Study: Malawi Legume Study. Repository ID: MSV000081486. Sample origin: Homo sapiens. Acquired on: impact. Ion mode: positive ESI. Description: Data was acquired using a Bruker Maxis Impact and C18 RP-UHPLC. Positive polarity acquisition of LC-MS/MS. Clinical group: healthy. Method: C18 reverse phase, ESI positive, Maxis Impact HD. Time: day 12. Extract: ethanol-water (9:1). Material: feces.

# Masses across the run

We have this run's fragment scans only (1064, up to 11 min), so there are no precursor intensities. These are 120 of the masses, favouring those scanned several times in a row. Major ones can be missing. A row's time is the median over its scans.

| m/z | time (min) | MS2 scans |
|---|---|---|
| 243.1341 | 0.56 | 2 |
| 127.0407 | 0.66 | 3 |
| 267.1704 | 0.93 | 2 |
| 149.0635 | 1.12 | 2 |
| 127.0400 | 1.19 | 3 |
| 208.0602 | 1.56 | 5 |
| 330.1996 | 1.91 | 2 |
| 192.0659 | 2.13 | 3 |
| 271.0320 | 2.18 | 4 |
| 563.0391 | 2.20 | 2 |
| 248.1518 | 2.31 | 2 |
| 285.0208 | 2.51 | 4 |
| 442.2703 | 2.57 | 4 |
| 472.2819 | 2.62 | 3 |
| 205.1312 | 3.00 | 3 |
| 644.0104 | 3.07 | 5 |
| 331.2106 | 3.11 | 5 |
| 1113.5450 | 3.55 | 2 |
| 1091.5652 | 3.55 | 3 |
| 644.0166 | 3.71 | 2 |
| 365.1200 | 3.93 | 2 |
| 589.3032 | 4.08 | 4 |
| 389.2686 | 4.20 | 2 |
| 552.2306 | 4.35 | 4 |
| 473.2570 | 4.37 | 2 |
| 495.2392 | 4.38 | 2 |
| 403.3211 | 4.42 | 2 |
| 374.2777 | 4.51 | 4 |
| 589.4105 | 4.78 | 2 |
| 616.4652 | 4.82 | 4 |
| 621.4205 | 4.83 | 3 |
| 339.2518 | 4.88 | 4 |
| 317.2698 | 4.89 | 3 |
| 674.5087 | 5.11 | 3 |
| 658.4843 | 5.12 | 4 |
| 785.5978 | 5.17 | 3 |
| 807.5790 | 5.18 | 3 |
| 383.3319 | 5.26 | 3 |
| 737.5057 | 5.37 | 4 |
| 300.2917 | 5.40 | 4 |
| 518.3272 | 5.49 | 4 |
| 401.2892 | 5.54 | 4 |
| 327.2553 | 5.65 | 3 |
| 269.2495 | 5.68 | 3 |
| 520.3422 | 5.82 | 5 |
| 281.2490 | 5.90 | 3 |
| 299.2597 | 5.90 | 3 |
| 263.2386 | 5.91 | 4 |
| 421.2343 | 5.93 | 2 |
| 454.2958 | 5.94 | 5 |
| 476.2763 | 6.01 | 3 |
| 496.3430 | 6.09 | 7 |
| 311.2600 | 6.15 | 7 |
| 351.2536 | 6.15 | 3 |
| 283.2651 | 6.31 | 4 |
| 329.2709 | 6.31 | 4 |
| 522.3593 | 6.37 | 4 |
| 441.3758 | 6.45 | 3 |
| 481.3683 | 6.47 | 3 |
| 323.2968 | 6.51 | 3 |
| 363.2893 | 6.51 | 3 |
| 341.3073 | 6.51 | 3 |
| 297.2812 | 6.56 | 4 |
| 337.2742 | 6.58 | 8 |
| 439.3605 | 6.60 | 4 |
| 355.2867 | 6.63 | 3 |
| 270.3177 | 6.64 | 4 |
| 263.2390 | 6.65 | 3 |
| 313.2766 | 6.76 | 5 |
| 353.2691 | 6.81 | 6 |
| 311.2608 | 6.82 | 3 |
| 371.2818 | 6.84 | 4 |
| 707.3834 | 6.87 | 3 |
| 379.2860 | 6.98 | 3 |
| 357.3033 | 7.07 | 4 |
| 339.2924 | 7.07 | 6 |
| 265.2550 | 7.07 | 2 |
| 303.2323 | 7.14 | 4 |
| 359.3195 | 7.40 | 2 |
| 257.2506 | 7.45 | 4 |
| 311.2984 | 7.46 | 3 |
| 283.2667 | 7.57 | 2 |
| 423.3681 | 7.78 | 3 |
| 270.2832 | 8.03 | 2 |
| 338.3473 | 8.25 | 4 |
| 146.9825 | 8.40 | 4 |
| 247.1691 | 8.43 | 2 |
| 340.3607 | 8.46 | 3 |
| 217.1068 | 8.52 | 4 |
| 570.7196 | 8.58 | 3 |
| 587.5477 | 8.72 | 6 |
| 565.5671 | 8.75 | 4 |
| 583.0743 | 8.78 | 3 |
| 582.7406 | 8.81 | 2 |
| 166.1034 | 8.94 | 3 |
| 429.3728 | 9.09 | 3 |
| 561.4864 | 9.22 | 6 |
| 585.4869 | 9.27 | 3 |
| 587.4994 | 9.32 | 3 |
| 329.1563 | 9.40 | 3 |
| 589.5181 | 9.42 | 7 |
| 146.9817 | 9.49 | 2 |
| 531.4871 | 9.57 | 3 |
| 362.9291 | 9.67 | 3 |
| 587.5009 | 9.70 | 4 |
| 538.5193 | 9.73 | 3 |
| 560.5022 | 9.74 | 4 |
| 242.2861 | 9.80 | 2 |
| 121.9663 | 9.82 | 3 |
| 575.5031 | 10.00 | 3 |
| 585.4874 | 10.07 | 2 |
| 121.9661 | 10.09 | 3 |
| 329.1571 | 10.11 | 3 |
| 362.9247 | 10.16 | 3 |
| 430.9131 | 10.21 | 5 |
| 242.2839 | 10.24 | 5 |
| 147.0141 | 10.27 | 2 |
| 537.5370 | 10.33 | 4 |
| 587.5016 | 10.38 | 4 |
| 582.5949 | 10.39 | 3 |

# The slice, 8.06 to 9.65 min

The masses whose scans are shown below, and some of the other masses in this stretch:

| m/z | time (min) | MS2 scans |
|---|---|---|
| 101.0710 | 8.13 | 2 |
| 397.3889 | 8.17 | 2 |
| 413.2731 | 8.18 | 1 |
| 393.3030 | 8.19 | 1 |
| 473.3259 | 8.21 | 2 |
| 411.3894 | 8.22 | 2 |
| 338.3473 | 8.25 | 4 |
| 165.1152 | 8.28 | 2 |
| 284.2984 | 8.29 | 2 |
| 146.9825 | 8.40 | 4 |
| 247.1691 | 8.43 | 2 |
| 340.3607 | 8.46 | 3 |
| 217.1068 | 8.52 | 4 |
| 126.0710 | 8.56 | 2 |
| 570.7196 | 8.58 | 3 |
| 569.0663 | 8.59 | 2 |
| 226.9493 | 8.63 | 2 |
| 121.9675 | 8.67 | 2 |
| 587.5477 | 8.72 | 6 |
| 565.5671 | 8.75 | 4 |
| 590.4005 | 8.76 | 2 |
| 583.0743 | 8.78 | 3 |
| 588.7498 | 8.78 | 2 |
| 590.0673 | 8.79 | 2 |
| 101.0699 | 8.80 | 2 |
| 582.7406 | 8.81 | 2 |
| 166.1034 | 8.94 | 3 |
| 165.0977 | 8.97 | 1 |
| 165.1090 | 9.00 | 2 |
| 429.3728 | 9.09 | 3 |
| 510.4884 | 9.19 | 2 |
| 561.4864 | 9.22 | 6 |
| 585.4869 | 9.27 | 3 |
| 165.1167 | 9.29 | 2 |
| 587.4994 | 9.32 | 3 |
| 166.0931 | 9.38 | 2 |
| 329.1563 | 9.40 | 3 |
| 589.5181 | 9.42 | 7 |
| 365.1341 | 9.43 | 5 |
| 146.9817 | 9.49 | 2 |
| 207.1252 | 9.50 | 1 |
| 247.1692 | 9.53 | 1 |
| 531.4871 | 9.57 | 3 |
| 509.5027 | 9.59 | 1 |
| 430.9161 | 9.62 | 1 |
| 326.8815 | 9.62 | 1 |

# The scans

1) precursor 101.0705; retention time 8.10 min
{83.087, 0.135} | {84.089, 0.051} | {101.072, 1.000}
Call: Tentative composition C4H9N2O+. A better scan would help confirm this.

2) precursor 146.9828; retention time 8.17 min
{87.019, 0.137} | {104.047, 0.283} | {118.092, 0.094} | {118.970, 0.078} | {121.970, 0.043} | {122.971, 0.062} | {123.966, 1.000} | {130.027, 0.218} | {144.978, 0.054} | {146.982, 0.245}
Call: Reads as inorganic or metal-containing ion. A better scan would help confirm this. (p = 0.68)

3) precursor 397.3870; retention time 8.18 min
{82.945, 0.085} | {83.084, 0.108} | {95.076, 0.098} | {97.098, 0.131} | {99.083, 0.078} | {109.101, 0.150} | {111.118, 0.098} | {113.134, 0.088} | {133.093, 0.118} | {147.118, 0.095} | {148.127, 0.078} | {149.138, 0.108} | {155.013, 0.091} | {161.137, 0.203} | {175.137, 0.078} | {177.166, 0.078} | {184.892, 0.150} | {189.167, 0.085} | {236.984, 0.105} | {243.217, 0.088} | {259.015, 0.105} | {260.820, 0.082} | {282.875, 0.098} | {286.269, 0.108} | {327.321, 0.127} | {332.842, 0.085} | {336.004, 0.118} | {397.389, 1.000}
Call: Tentative composition C29H49+. A better scan would help confirm this.

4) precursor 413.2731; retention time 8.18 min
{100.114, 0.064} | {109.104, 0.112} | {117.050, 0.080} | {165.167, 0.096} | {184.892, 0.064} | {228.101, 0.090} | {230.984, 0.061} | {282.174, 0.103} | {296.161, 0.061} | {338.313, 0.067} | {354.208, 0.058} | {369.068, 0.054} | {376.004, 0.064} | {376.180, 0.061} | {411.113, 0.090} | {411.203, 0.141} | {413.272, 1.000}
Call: Tentative composition C24H38NaO4+. A better scan would help confirm this.

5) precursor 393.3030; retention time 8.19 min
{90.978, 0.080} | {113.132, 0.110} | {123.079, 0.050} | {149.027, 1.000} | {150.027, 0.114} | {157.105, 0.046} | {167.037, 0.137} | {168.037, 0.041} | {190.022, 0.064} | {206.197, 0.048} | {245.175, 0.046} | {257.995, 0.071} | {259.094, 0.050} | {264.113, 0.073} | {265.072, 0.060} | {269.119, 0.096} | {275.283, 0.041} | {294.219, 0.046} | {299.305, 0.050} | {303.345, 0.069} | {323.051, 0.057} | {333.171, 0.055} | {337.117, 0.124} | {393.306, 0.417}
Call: Tentative composition C24H41O4+. A better scan would help confirm this. Some main peaks are unassigned, so the spectrum may be mixed.

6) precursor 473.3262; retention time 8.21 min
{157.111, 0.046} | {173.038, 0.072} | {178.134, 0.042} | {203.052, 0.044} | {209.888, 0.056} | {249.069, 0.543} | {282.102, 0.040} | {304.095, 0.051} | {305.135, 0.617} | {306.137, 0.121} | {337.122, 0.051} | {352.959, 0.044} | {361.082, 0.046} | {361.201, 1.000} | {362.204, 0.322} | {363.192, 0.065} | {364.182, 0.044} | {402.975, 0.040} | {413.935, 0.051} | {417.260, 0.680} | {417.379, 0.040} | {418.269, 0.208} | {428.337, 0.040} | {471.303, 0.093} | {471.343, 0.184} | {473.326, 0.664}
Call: Tentative composition C29H45O5+. A better scan would help confirm this.

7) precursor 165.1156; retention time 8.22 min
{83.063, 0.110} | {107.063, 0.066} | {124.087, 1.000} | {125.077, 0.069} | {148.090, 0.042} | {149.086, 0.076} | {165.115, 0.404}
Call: Tentative composition C8H13N4+. A better scan would help confirm this. (p = 0.88)

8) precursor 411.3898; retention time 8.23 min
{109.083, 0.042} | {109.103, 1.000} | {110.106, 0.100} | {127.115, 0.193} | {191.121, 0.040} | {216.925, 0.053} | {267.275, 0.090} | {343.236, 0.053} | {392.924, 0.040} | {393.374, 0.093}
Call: Composition C26H51O3+; not identified further. A better scan would help confirm this. (p = 0.92)

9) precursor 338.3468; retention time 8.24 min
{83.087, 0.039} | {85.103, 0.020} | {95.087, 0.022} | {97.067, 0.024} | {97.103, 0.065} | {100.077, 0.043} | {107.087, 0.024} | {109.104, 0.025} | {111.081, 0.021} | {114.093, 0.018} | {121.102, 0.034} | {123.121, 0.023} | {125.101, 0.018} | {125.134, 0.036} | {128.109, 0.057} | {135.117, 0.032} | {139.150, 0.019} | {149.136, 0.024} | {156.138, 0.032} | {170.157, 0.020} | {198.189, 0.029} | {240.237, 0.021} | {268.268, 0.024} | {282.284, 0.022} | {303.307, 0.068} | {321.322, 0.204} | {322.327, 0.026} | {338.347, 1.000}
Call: Composition C22H44NO+; not identified further. A better scan would help confirm this. (p = 0.96)

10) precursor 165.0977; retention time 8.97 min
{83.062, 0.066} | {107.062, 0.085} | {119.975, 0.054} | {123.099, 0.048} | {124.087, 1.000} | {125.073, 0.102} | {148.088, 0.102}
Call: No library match. No formula scored well.

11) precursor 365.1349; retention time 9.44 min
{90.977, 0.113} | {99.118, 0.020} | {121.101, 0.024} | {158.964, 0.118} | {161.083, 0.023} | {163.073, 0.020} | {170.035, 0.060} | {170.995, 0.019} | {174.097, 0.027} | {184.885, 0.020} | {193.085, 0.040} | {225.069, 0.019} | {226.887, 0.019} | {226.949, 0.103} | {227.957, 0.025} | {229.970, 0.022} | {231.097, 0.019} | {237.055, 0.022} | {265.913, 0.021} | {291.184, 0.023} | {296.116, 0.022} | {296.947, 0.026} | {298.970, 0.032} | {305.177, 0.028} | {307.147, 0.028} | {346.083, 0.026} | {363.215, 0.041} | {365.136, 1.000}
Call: Tentative composition C20H22NaO5+. A better scan would help confirm this.

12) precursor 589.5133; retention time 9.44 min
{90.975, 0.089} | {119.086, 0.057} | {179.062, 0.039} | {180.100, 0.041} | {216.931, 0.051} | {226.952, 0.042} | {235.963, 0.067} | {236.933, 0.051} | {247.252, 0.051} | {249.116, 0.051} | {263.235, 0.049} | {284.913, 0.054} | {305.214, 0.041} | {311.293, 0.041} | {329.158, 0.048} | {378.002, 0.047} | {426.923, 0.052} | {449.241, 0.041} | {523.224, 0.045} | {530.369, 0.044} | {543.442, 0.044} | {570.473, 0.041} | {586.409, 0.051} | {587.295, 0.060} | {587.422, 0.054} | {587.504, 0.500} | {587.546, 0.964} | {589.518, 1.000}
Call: Tentative composition C36H70NaO4+. A better scan would help confirm this.

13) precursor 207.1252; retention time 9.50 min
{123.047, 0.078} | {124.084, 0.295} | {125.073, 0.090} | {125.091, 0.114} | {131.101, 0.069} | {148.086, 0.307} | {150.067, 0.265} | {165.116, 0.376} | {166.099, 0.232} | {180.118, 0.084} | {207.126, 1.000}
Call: Composition C10H15N4O+; not identified further.

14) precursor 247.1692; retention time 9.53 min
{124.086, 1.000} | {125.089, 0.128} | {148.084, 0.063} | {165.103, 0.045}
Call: Tentative composition C12H19N6+. A better scan would help confirm this. (p = 0.86)

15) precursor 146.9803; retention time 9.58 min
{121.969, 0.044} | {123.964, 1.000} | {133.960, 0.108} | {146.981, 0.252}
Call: Reads as inorganic or metal-containing ion. (p = 0.80)

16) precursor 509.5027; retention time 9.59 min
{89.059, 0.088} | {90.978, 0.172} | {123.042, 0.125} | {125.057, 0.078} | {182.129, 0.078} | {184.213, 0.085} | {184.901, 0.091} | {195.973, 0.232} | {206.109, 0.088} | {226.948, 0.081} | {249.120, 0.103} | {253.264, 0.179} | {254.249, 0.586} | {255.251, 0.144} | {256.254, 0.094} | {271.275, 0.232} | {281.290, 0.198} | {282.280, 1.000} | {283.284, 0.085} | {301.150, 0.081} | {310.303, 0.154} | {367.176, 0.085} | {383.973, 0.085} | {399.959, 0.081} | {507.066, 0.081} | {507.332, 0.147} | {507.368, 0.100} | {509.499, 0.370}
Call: Tentatively N-[2-(tetradecanoylamino)ethyl]hexadecanamide, CCCCCCCCCCCCCCCC(=O)NCCNC(=O)CCCCCCCCCCCCC or a related isomer (C32H64N2O2, [M+H]+). A better scan would help confirm this. (p = 0.58)

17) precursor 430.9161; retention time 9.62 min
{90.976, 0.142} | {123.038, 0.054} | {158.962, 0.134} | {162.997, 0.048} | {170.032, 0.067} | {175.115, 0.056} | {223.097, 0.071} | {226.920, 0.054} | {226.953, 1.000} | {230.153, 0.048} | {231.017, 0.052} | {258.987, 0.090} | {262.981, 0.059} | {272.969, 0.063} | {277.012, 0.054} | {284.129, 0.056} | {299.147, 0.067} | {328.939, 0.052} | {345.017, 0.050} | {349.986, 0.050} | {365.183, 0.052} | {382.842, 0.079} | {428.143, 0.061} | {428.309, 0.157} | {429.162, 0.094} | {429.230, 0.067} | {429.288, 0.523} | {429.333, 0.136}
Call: Reads as salt cluster ion. A better scan would help confirm this. (p = 0.64)

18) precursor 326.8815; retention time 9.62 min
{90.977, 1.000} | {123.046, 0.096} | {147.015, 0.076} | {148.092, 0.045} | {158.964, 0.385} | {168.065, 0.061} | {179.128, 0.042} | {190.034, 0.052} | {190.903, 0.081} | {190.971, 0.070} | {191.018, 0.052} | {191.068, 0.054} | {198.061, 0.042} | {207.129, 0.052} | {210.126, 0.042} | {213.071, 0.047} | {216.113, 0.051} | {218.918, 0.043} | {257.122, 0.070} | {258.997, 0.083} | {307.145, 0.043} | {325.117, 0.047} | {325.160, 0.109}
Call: Reads as salt cluster ion (C2H6O6Cl2Na4K+). A better scan would help confirm this. (p = 0.90)

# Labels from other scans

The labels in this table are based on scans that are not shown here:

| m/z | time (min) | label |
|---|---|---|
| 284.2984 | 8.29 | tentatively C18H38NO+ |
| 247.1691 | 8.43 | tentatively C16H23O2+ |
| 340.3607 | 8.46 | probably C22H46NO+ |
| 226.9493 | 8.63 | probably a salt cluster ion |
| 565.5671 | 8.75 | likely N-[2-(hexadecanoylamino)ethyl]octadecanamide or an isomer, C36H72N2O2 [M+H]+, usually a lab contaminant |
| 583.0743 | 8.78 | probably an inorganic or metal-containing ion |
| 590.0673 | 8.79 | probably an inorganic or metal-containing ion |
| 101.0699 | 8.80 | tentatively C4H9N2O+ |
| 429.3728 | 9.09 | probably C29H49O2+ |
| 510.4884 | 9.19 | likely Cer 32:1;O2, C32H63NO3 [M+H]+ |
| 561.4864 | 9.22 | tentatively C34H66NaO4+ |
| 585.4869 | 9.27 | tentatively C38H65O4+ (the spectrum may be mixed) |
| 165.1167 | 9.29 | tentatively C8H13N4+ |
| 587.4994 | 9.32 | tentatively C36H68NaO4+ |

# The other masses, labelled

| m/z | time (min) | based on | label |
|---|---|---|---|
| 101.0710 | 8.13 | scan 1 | tentatively C4H9N2O+ |
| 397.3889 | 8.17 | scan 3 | tentatively C29H49+ |
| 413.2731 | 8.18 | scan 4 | tentatively C24H38NaO4+ |
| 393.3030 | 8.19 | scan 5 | tentatively C24H41O4+ (the spectrum may be mixed) |
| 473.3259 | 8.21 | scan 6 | tentatively C29H45O5+ |
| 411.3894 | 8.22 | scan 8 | probably C26H51O3+ |
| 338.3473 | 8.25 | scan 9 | probably C22H44NO+ |
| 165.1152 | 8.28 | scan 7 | tentatively C8H13N4+ |
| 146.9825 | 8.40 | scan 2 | probably an inorganic or metal-containing ion |
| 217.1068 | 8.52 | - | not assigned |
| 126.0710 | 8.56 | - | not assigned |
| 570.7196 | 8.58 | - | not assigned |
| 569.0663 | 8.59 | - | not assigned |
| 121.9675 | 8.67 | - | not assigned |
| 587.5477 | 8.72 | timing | probably [M+Na]+ of the molecule that gives 565.5671 (likely N-[2-(hexadecanoylamino)ethyl]octadecanamide or an isomer), usually a lab contaminant |
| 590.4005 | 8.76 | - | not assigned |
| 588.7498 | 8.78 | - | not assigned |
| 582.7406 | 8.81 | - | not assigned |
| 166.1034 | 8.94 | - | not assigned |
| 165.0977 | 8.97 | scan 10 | not assigned |
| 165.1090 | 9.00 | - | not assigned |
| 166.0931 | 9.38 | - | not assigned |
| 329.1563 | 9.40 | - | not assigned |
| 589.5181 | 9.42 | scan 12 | tentatively C36H70NaO4+ |
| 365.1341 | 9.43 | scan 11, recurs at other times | tentatively C20H22NaO5+ (perhaps background, or a peak's tail) |
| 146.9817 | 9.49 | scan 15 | probably an inorganic or metal-containing ion |
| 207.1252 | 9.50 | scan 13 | probably C10H15N4O+ |
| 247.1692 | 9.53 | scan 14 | tentatively C12H19N6+ |
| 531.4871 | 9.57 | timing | probably [M+Na]+ of the molecule that gives 509.5027 (C32H64N2O2), usually a lab contaminant |
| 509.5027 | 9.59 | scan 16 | tentatively N-[2-(tetradecanoylamino)ethyl]hexadecanamide or an isomer, C32H64N2O2 [M+H]+, usually a lab contaminant |
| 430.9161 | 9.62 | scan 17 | probably a salt cluster ion |
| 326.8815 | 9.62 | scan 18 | probably a salt cluster ion |

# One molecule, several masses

- At 8.75 min, 2 masses probably come from one molecule, likely N-[2-(hexadecanoylamino)ethyl]octadecanamide or an isomer (C36H72N2O2), usually a lab contaminant: 565.5671 [M+H]+ and 587.5477 [M+Na]+.
- At 9.59 min, 2 masses probably come from one molecule, tentatively N-[2-(tetradecanoylamino)ethyl]hexadecanamide or an isomer (C32H64N2O2), usually a lab contaminant: 509.5027 [M+H]+ and 531.4871 [M+Na]+.